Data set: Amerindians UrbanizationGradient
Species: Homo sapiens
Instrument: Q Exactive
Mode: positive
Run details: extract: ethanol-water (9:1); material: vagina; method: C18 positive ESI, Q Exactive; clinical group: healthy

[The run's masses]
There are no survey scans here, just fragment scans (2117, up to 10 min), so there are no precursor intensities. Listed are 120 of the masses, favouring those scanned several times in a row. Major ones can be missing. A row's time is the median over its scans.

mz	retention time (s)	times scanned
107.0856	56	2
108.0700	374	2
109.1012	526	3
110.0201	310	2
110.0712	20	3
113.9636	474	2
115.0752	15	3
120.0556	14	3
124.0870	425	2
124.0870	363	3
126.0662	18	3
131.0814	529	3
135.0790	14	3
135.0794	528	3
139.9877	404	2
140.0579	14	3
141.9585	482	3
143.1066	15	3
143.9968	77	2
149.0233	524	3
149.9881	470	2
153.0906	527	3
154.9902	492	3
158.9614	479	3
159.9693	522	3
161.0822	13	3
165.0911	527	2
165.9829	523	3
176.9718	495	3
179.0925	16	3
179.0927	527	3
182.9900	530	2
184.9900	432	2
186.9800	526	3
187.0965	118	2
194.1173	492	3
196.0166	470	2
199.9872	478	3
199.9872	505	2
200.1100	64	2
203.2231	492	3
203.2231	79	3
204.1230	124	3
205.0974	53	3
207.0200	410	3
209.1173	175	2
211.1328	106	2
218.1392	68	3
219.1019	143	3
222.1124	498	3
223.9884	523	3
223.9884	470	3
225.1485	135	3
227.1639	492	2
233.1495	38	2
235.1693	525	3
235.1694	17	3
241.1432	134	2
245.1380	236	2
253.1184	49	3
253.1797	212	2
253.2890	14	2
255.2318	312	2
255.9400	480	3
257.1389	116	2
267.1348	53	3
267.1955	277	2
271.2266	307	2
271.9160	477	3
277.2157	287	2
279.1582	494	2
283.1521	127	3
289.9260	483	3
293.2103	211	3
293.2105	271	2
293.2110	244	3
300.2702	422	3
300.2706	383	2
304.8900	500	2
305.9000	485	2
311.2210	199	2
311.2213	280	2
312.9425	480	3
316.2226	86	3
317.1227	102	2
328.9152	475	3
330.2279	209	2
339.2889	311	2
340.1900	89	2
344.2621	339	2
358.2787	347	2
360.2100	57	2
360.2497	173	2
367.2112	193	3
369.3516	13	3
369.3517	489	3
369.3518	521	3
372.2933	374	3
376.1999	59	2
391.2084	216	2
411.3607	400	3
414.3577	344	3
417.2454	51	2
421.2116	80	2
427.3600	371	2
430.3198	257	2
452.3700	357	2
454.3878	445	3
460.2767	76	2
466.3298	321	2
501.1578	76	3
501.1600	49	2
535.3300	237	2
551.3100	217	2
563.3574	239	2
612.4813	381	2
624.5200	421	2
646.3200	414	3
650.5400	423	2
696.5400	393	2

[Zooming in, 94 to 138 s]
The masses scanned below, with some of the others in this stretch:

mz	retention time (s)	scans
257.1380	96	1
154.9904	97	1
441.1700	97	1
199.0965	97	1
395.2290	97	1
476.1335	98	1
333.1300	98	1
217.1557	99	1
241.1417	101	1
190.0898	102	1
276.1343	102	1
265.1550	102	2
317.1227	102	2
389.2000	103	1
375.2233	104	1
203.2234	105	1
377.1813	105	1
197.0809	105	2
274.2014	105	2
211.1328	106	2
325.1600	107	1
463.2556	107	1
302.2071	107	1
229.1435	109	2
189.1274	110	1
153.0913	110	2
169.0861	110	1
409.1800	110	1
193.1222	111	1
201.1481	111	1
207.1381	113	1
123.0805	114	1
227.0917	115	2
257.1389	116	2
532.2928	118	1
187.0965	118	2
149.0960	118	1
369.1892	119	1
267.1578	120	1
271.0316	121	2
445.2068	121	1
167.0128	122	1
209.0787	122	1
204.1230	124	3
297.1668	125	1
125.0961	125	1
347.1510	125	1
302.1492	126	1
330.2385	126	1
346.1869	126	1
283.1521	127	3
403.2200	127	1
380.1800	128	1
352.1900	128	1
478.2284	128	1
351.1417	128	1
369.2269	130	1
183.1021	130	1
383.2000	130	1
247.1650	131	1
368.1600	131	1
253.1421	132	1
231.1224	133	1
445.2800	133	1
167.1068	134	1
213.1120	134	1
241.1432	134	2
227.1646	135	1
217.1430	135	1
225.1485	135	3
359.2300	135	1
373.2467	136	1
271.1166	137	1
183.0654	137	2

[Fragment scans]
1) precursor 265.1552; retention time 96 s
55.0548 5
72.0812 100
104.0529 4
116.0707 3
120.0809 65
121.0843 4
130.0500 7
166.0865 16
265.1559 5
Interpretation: Putatively Valylphenylalanine (C14H20N2O3, [M+H]+): CC(C)C(N)C(=O)NC(Cc1ccccc1)C(=O)O Isomers are not excluded. Class: Organic acids and derivatives > Carboxylic acids and derivatives.
Peaks: 265.1559 precursor | 166.0865 C9H12NO2+ (piece *NC(Cc1ccccc1)C(=O)O) | 120.0809 C8H10N+ phenylalanine immonium | 116.0707 C5H10NO2+ | 72.0812 C4H10N+ valine immonium | 55.0548 C4H7+

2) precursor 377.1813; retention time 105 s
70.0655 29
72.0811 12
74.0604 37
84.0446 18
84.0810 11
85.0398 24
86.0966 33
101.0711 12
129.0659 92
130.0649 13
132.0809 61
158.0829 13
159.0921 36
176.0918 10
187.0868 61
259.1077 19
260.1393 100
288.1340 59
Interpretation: Tentatively CC(NC(=O)C(Cc1c[nH]c2ccccc12)NC(=O)C(N)C(C)O)C(=O)O or a related isomer (C18H24N4O5, [M+H]+). Estimated probability 0.56.
Peaks: 288.1340 C15H18N3O3+ loss of C3H7NO2 | 260.1393 C14H18N3O2+ | 259.1077 C14H15N2O3+ | 187.0868 C11H11N2O+ | 176.0918 C7H14NO4+ | 159.0921 C10H11N2+ | 132.0809 C9H10N+ | 130.0649 C9H8N+ | 129.0659 C5H9N2O2+ | 101.0711 C4H9N2O+ | 86.0966 C5H12N+ | 85.0398 C3H5N2O+ | 84.0810 C5H10N+ | 84.0446 C4H6NO+ | 74.0604 C3H8NO+ | 72.0811 C4H10N+ | 70.0655 C4H8N+

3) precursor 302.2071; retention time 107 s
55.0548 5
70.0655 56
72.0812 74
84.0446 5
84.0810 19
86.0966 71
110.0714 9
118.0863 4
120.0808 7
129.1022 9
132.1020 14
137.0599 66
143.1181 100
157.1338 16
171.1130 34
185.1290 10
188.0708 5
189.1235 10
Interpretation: Likely formula C14H27N3O4 ([M+H]+, ion C14H28N3O4+). Estimated probability 0.90.
Chance of each structure for C14H27N3O4 [M+H]+: Ala-Val-Leu, CC(C)CC(NC(=O)C(NC(=O)C(C)N)C(C)C)C(=O)O, p=0.18 | Ala-Val-Ile, CCC(C)C(NC(=O)C(NC(=O)C(C)N)C(C)C)C(=O)O, p=0.09 | none of these, p=0.73
Peaks: 189.1235 C8H17N2O3+ | 185.1290 C9H17N2O2+ | 171.1130 C8H15N2O2+ | 157.1338 C8H17N2O+ | 143.1181 C7H15N2O+ | 137.0599 C8H9O2+ | 132.1020 C6H14NO2+ | 129.1022 C6H13N2O+ | 120.0808 C8H10N+ | 118.0863 C5H12NO2+ | 110.0714 C5H8N3+ | 86.0966 C5H12N+ | 84.0810 C5H10N+ | 84.0446 C4H6NO+ | 72.0812 C4H10N+ | 70.0655 C4H8N+ | 55.0548 C4H7+

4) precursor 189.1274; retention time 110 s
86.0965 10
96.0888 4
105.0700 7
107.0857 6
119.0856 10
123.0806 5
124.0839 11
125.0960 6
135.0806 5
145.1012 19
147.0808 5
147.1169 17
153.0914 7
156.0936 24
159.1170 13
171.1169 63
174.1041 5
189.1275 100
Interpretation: Level 4: C13H17O+.
Peaks: 189.1275 precursor | 171.1169 C13H15+ loss of H2O | 159.1170 C12H15+ loss of CH2O | 156.0936 C12H12+• | 147.1169 C11H15+ loss of C2H2O | 147.0808 C10H11O+ loss of C3H6 | 145.1012 C11H13+ loss of C2H4O | 135.0806 C9H11O+ loss of C4H6 | 125.0960 C8H13O+ loss of C5H4 | 123.0806 C8H11O+ loss of C5H6 | 119.0856 C9H11+ loss of C4H6O | 107.0857 C8H11+ loss of C5H6O | 105.0700 C8H9+ loss of C5H8O

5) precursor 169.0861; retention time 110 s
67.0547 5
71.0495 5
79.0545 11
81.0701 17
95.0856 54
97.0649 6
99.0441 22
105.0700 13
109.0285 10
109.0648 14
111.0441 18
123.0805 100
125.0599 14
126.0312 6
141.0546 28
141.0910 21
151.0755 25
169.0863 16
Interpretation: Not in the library, but it fragments like Terrein (CCCC1CC(=O)C(=O)C1=O) offset by +14.0157 = +CH2. That gives C9H12O3 ([M+H]+). The link is tentative.
Peaks: 169.0863 precursor | 151.0755 C9H11O2+ loss of H2O | 141.0910 C8H13O2+ loss of CO | 125.0599 C7H9O2+ loss of C2H4O | 123.0805 C8H11O+ loss of CH2O2 | 111.0441 C6H7O2+ loss of C3H6O | 109.0648 C7H9O+ loss of C2H4O2 | 109.0285 C6H5O2+ loss of C3H8O | 105.0700 C8H9+ loss of CH2O2 + H2O | 99.0441 C5H7O2+ loss of C4H6O | 97.0649 C6H9O+ loss of C3H4O2 | 95.0856 C7H11+ loss of C2H2O3 | 81.0701 C6H9+ loss of C3H4O3 | 79.0545 C6H7+ loss of C3H6O3 | 71.0495 C4H7O+ loss of C5H6O2 | 67.0547 C5H7+

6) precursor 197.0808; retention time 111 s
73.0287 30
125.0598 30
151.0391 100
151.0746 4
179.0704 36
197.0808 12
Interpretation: Composition C10H13O4+; not identified further. Estimated probability 1.00. Class: Organooxygen compounds.
Peaks: 197.0808 precursor | 179.0704 C10H11O3+ loss of H2O | 151.0746 C9H11O2+ loss of CH2O2 | 151.0391 C8H7O3+ loss of C2H6O | 125.0598 C7H9O2+ loss of C3H4O2 | 73.0287 C3H5O2+

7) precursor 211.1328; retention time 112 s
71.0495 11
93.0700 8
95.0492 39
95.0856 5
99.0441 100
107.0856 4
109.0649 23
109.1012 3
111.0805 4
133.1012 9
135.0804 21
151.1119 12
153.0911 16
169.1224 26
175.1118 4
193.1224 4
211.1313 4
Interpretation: Composition C12H19O3+; not identified further. Estimated probability 1.00.
Peaks: 211.1313 precursor | 193.1224 C12H17O2+ loss of H2O | 175.1118 C12H15O+ loss of 2 H2O | 169.1224 C10H17O2+ loss of C2H2O | 153.0911 C9H13O2+ loss of C3H6O | 151.1119 C10H15O+ loss of C2H4O2 | 135.0804 C9H11O+ loss of C3H8O2 | 109.0649 C7H9O+ | 99.0441 C5H7O2+ | 95.0856 C7H11+ | 95.0492 C6H7O+ | 93.0700 C7H9+ | 71.0495 C4H7O+

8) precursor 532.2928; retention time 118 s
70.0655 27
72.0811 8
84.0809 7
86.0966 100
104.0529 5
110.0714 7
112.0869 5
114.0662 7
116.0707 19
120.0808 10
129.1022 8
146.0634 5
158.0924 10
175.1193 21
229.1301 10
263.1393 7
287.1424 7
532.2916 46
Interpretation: Ion formula probably C22H42N7O6S+. This scan alone may not settle the call. Estimated probability 0.70.
Peaks: 532.2916 precursor | 263.1393 C14H19N2O3+ | 229.1301 C9H17N4O3+ | 175.1193 C6H15N4O2+ | 158.0924 C6H12N3O2+ | 146.0634 C6H12NOS+ | 129.1022 C6H13N2O+ | 120.0808 C8H10N+ | 116.0707 C5H10NO2+ | 114.0662 C4H8N3O+ | 112.0869 C5H10N3+ | 110.0714 C5H8N3+ | 104.0529 C4H10NS+ | 86.0966 C5H12N+ | 84.0809 C5H10N+ | 72.0811 C4H10N+ | 70.0655 C4H8N+

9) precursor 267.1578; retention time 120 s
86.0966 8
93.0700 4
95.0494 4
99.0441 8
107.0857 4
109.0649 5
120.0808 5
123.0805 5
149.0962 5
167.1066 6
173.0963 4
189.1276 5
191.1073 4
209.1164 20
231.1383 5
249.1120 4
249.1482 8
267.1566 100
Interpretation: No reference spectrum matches. No confident formula. Neutral losses: H2O to 249.1482. By mass alone: 120.0808 C8H10N+, 107.0857 C8H11+, 93.0700 C7H9+, 86.0966 C5H12N+. Possible markers: 120.0808 (phenylalanine immonium), 86.0966 (leucine or isoleucine immonium).

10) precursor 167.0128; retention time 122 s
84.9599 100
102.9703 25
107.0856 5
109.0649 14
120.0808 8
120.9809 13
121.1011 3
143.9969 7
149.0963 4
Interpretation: Reads as inorganic or metal-containing ion. Estimated probability 0.80.

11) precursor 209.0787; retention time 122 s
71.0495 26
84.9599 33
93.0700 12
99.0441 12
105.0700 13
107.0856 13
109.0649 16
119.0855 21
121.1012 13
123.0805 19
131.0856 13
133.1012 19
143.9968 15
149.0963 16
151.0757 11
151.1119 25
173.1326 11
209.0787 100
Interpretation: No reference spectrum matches. No confident formula. By mass alone: 107.0856 C8H11+, 93.0700 C7H9+, 71.0495 C4H7O+.

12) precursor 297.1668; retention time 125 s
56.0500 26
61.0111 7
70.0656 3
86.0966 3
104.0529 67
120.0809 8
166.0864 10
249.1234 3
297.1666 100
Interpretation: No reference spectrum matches. No confident formula. By mass alone: 120.0809 C8H10N+, 56.0500 C3H6N+.

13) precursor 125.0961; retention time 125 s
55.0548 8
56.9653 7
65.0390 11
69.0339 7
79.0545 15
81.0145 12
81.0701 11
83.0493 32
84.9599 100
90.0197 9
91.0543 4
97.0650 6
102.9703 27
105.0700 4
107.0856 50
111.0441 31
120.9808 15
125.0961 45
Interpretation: Likely formula C8H12O ([M+H]+, ion C8H13O+). Much of the strong signal is not assigned to this ion.

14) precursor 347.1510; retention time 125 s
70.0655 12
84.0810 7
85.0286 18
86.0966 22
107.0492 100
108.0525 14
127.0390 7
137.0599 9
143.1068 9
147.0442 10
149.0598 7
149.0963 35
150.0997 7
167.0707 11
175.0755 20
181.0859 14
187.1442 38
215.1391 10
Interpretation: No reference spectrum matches. No confident formula. By mass alone: 86.0966 C5H12N+, 85.0286 C4H5O2+, 84.0810 C5H10N+, 70.0655 C4H8N+. Possible markers: 86.0966 (leucine or isoleucine immonium).

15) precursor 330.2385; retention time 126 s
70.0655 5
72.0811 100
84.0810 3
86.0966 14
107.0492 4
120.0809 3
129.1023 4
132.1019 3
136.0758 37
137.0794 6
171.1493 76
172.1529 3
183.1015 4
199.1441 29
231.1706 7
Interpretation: Likely formula C16H31N3O4 ([M+H]+, ion C16H32N3O4+). Estimated probability 0.96.
Chance of each structure for C16H31N3O4 [M+H]+: Val-Val-Leu, CC(C)CC(NC(=O)C(NC(=O)C(N)C(C)C)C(C)C)C(=O)O, p=0.29 | Val-Val-Ile, CCC(C)C(NC(=O)C(NC(=O)C(N)C(C)C)C(C)C)C(=O)O, p=0.18 | none of these, p=0.53
Peaks: 231.1706 C11H23N2O3+ loss of C5H9NO | 199.1441 C10H19N2O2+ | 171.1493 C9H19N2O+ | 136.0758 C8H10NO+ | 107.0492 C7H7O+ | 86.0966 C5H12N+ | 72.0811 C4H10N+ | 70.0655 C4H8N+

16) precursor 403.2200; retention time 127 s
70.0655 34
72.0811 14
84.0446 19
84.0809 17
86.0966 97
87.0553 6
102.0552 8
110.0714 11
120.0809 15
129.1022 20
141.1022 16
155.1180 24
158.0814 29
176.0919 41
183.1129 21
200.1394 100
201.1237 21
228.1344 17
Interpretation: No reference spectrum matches. No confident formula. Neutral losses: C8H13NO5 to 200.1394. By mass alone: 120.0809 C8H10N+, 102.0552 C4H8NO2+, 87.0553 C3H7N2O+, 86.0966 C5H12N+, 84.0809 C5H10N+, 84.0446 C4H6NO+, 72.0811 C4H10N+, 70.0655 C4H8N+. Possible markers: 120.0809 (phenylalanine immonium), 86.0966 (leucine or isoleucine immonium), 84.0809 (lysine or pipecolate immonium).

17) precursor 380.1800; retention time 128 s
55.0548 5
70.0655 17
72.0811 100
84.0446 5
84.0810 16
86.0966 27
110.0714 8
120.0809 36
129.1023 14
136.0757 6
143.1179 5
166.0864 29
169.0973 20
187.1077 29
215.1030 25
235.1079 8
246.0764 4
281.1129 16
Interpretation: Tentatively Val-Asp-Phe, CC(C)C(N)C(=O)NC(CC(=O)O)C(=O)NC(Cc1ccccc1)C(=O)O or a related isomer (C18H25N3O6, [M+H]+). Estimated probability 0.58.
Peaks: 281.1129 C13H17N2O5+ loss of C5H9NO | 246.0764 C13H12NO4+ | 235.1079 C12H15N2O3+ | 215.1030 C9H15N2O4+ | 187.1077 C8H15N2O3+ | 169.0973 C8H13N2O2+ | 166.0864 C9H12NO2+ | 143.1179 C7H15N2O+ | 136.0757 C8H10NO+ | 129.1023 C6H13N2O+ | 120.0809 C8H10N+ | 110.0714 C5H8N3+ | 86.0966 C5H12N+ | 84.0810 C5H10N+ | 84.0446 C4H6NO+ | 72.0811 C4H10N+ | 70.0655 C4H8N+ | 55.0548 C4H7+

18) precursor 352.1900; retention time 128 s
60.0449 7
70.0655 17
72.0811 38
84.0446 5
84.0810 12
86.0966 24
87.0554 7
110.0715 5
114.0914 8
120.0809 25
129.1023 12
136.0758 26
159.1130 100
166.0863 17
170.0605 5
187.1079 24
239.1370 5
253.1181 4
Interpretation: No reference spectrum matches. Candidate ion formulas, none certain: C14H30N3O5S+, score 0.17. By mass alone: 120.0809 C8H10N+, 87.0554 C3H7N2O+, 86.0966 C5H12N+, 84.0810 C5H10N+, 72.0811 C4H10N+, 70.0655 C4H8N+, 60.0449 C2H6NO+. Possible markers: 120.0809 (phenylalanine immonium), 86.0966 (leucine or isoleucine immonium), 70.0655 (proline immonium).

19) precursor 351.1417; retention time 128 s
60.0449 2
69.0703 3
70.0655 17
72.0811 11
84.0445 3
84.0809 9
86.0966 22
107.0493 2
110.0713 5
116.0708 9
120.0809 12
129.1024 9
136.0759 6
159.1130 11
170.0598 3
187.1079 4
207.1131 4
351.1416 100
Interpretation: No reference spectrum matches. No confident formula. By mass alone: 120.0809 C8H10N+, 116.0708 C5H10NO2+, 86.0966 C5H12N+, 84.0809 C5H10N+, 84.0445 C4H6NO+, 72.0811 C4H10N+, 70.0655 C4H8N+, 69.0703 C5H9+, 60.0449 C2H6NO+. Possible markers: 120.0809 (phenylalanine immonium), 86.0966 (leucine or isoleucine immonium), 84.0809 (lysine or pipecolate immonium).

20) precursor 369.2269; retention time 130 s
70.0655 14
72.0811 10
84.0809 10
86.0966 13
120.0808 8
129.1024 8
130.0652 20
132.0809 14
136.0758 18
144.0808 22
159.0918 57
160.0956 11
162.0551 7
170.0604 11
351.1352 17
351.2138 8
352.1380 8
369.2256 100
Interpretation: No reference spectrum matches. No confident formula. By mass alone: 159.0918 C10H11N2+, 144.0808 C10H10N+, 132.0809 C9H10N+, 130.0652 C9H8N+, 120.0808 C8H10N+, 86.0966 C5H12N+, 84.0809 C5H10N+, 72.0811 C4H10N+, 70.0655 C4H8N+. Possible markers: 159.0918 (tryptophan immonium), 130.0652 (indole methylene), 86.0966 (leucine or isoleucine immonium).

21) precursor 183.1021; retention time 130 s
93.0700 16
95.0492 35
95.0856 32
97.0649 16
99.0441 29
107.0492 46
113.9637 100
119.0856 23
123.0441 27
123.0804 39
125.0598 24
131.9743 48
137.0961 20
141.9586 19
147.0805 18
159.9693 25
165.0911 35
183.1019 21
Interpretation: Likely formula C10H14O3 ([M+H]+, ion C10H15O3+). Estimated probability 0.79.
Peaks: 183.1019 precursor | 165.0911 C10H13O2+ loss of H2O | 147.0805 C10H11O+ loss of 2 H2O | 137.0961 C9H13O+ loss of CH2O2 | 125.0598 C7H9O2+ loss of C3H6O | 123.0804 C8H11O+ loss of C2H4O2 | 123.0441 C7H7O2+ loss of C3H8O | 119.0856 C9H11+ loss of CH2O2 + H2O | 107.0492 C7H7O+ loss of C3H8O2 | 99.0441 C5H7O2+ loss of C5H8O | 97.0649 C6H9O+ loss of C4H6O2 | 95.0856 C7H11+ loss of C3H4O3 | 95.0492 C6H7O+ loss of C4H8O2 | 93.0700 C7H9+ loss of C3H6O3

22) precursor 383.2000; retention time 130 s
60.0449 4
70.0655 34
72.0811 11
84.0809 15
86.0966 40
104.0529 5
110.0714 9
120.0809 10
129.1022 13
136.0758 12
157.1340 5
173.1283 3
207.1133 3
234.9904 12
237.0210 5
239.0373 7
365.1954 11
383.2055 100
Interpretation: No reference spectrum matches. Candidate ion formulas, none certain: C19H31N2O4S+, score 0.18. By mass alone: 157.1340 C8H17N2O+, 120.0809 C8H10N+, 86.0966 C5H12N+, 84.0809 C5H10N+, 72.0811 C4H10N+, 70.0655 C4H8N+, 60.0449 C2H6NO+. Possible markers: 120.0809 (phenylalanine immonium), 86.0966 (leucine or isoleucine immonium), 84.0809 (lysine or pipecolate immonium).

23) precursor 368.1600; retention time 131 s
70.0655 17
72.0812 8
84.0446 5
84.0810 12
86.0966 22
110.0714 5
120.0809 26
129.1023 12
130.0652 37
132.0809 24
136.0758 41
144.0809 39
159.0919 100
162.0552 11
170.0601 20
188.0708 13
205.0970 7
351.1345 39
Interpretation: Tentatively Tryptophyltyrosine, NC(Cc1c[nH]c2ccccc12)C(=O)NC(Cc1ccc(O)cc1)C(=O)O or a related isomer (C20H21N3O4, [M+H]+). Estimated probability 0.69. Class: Carboxylic acids and derivatives.
Peaks: 351.1345 C20H19N2O4+ loss of NH3 | 205.0970 C11H13N2O2+ | 188.0708 C11H10NO2+ | 170.0601 C11H8NO+ | 162.0552 C9H8NO2+ | 159.0919 C10H11N2+ | 144.0809 C10H10N+ | 136.0758 C8H10NO+ | 132.0809 C9H10N+ | 130.0652 C9H8N+ | 129.1023 C6H13N2O+ | 120.0809 C8H10N+ | 110.0714 C5H8N3+ | 86.0966 C5H12N+ | 84.0810 C5H10N+ | 84.0446 C4H6NO+ | 72.0812 C4H10N+ | 70.0655 C4H8N+

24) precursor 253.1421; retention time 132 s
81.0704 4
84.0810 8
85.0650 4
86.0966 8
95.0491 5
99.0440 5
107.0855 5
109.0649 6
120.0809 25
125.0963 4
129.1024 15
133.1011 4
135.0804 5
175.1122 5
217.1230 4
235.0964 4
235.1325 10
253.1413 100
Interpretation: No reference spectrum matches. No confident formula. Neutral losses: H2O to 235.1325, C6H10O4 to 107.0855. By mass alone: 120.0809 C8H10N+, 107.0855 C8H11+, 86.0966 C5H12N+, 85.0650 C5H9O+, 84.0810 C5H10N+, 81.0704 C6H9+. Possible markers: 120.0809 (phenylalanine immonium), 86.0966 (leucine or isoleucine immonium), 84.0810 (lysine or pipecolate immonium).

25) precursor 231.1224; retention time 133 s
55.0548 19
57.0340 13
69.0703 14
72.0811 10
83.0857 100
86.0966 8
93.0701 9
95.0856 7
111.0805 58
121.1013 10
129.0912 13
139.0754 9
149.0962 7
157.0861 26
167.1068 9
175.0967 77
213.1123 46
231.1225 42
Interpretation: Likely formula C11H18O5 ([M+H]+, ion C11H19O5+). Estimated probability 0.89.
Chance of each structure for C11H18O5 [M+H]+: 8-(oxiran-2-ylmethoxy)-8-oxooctanoic acid, O=C(O)CCCCCCC(=O)OCC1CO1, p=0.28 | none of these, p=0.72
Peaks: 231.1225 precursor | 213.1123 C11H17O4+ loss of H2O | 175.0967 C8H15O4+ loss of C3H4O | 167.1068 C10H15O2+ loss of CH2O2 + H2O | 157.0861 C8H13O3+ loss of C3H6O2 | 149.0962 C10H13O+ | 139.0754 C8H11O2+ loss of C3H8O3 | 129.0912 C7H13O2+ | 111.0805 C7H11O+ | 95.0856 C7H11+ | 93.0701 C7H9+ | 83.0857 C6H11+ | 69.0703 C5H9+ | 57.0340 C3H5O+ | 55.0548 C4H7+

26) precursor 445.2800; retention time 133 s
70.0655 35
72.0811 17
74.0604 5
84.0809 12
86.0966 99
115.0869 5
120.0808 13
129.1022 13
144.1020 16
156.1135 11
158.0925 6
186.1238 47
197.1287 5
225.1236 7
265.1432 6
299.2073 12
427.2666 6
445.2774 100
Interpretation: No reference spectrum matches. Candidate ion formulas, none certain: C24H37N4O4+, score 0.40. By mass alone: 120.0808 C8H10N+, 115.0869 C5H11N2O+, 86.0966 C5H12N+, 84.0809 C5H10N+, 74.0604 C3H8NO+, 72.0811 C4H10N+, 70.0655 C4H8N+. Possible markers: 86.0966 (leucine or isoleucine immonium), 70.0655 (proline immonium).

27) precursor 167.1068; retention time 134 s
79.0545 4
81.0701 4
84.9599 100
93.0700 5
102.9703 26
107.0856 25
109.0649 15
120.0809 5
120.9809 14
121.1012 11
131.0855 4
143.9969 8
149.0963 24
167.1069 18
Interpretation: Likely formula C10H14O2 ([M+H]+, ion C10H15O2+).

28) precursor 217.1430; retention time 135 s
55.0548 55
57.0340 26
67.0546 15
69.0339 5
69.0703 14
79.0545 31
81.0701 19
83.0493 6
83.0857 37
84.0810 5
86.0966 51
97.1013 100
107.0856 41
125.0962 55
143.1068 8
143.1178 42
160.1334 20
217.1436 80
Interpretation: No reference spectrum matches. No confident formula. By mass alone: 97.1013 C7H13+, 86.0966 C5H12N+, 83.0857 C6H11+, 81.0701 C6H9+, 69.0703 C5H9+, 69.0339 C4H5O+, 67.0546 C5H7+, 57.0340 C3H5O+, 55.0548 C4H7+. Possible markers: 86.0966 (leucine or isoleucine immonium).

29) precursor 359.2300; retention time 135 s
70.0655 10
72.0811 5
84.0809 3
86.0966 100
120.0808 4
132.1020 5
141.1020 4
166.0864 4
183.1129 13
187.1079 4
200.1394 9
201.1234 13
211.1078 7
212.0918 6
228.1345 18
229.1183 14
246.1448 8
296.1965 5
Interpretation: Tentatively Leu-Asn-Ile, CCC(C)C(NC(=O)C(CC(N)=O)NC(=O)C(N)CC(C)C)C(=O)O or a related isomer (C16H30N4O5, [M+H]+). Estimated probability 0.52.
Chance of each structure for C16H30N4O5 [M+H]+: Leu-Asn-Ile, CCC(C)C(NC(=O)C(CC(N)=O)NC(=O)C(N)CC(C)C)C(=O)O, p=0.17 | Ile-Asn-Ile, CCC(C)C(N)C(=O)NC(CC(N)=O)C(=O)NC(C(=O)O)C(C)CC, p=0.12 | Ile-Asn-Leu, CCC(C)C(N)C(=O)NC(CC(N)=O)C(=O)NC(CC(C)C)C(=O)O, p=0.07 | Leu-Asn-Leu, CC(C)CC(N)C(=O)NC(CC(N)=O)C(=O)NC(CC(C)C)C(=O)O, p=0.06 | none of these, p=0.58
Peaks: 296.1965 C15H26N3O3+ loss of CH5NO2 | 246.1448 C10H20N3O4+ | 229.1183 C10H17N2O4+ | 228.1345 C10H18N3O3+ | 212.0918 C10H14NO4+ | 211.1078 C10H15N2O3+ | 201.1234 C9H17N2O3+ | 200.1394 C9H18N3O2+ | 183.1129 C9H15N2O2+ | 166.0864 C9H12NO2+ | 141.1020 C7H13N2O+ | 132.1020 C6H14NO2+ | 120.0808 C8H10N+ | 86.0966 C5H12N+ | 72.0811 C4H10N+ | 70.0655 C4H8N+

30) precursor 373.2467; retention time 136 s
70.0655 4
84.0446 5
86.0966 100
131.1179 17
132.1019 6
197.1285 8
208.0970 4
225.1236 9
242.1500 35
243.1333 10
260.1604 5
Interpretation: Tentatively Gln-Leu-Ile, CCC(C)C(NC(=O)C(CC(C)C)NC(=O)C(N)CCC(N)=O)C(=O)O or a related isomer (C17H32N4O5, [M+H]+). Estimated probability 0.51. Class: Carboxylic acids and derivatives.
Peaks: 260.1604 C11H22N3O4+ | 243.1333 C11H19N2O4+ | 242.1500 C11H20N3O3+ | 225.1236 C11H17N2O3+ | 197.1285 C10H17N2O2+ | 132.1019 C6H14NO2+ | 131.1179 C6H15N2O+ | 86.0966 C5H12N+ | 84.0446 C4H6NO+

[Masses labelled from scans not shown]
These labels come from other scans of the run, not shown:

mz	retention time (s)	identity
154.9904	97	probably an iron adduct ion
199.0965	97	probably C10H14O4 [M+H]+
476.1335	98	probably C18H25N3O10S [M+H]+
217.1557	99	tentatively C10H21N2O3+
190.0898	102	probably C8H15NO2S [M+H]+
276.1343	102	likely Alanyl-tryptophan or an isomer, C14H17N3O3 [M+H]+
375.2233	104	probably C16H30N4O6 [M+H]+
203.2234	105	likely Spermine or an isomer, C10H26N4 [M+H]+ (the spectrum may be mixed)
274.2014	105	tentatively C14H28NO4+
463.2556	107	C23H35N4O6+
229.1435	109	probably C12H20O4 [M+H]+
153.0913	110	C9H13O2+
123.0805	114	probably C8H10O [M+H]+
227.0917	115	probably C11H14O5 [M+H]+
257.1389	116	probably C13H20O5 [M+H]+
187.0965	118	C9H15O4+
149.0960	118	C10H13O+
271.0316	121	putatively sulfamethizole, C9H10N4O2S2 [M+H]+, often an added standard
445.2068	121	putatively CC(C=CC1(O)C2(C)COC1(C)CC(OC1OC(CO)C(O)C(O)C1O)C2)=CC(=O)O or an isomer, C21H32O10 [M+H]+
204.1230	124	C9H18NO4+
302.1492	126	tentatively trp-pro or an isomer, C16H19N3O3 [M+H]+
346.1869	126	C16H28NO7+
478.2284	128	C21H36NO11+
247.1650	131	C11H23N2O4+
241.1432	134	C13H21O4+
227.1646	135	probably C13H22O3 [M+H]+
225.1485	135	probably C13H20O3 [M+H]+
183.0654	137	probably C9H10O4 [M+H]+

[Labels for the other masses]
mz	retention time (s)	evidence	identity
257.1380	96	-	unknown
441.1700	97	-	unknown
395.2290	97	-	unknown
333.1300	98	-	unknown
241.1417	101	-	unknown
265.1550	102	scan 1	putatively Valylphenylalanine, C14H20N2O3 [M+H]+
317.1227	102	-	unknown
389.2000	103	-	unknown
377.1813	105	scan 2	tentatively CC(NC(=O)C(Cc1c[nH]c2ccccc12)NC(=O)C(N)C(C)O)C(=O)O or an isomer, C18H24N4O5 [M+H]+
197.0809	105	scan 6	C10H13O4+
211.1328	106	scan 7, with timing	probably [M+H-H2O]+ of the molecule that gives 229.1435 (C12H20O4)
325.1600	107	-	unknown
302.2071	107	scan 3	probably C14H27N3O4 [M+H]+
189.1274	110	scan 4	C13H17O+
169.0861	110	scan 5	probably C9H12O3 [M+H]+
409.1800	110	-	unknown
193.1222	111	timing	probably [M+H-2H2O]+ of the molecule that gives 229.1435 (C12H20O4)
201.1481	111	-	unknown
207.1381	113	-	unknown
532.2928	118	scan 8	tentatively C22H42N7O6S+
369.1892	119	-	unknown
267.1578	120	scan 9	unknown
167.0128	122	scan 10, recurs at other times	probably an inorganic or metal-containing ion (perhaps background, or a peak's tail)
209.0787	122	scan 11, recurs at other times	unknown (perhaps background, or a peak's tail)
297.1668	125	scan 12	unknown
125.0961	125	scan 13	probably C8H12O [M+H]+ (the spectrum may be mixed)
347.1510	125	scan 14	unknown
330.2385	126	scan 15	probably C16H31N3O4 [M+H]+
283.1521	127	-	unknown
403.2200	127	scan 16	unknown
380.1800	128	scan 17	tentatively Val-Asp-Phe or an isomer, C18H25N3O6 [M+H]+
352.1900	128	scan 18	unknown
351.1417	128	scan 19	unknown
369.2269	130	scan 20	unknown
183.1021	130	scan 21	probably C10H14O3 [M+H]+
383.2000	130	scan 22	unknown
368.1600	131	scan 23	tentatively Tryptophyltyrosine or an isomer, C20H21N3O4 [M+H]+
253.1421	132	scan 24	unknown
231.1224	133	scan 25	probably C11H18O5 [M+H]+
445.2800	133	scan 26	unknown
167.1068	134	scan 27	probably C10H14O2 [M+H]+
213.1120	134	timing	probably [M+H-H2O]+ of the molecule that gives 231.1224 (C11H18O5)
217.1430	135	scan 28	unknown
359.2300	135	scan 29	tentatively Leu-Asn-Ile or an isomer, C16H30N4O5 [M+H]+
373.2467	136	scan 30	tentatively Gln-Leu-Ile or an isomer, C17H32N4O5 [M+H]+
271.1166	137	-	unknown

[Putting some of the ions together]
- At 109 s, 3 masses probably come from one molecule, C12H20O4: 229.1435 [M+H]+, 211.1328 [M+H-H2O]+ and 193.1222 [M+H-2H2O]+.
- At 133 s, 2 masses probably come from one molecule, C11H18O5: 231.1224 [M+H]+ and 213.1120 [M+H-H2O]+.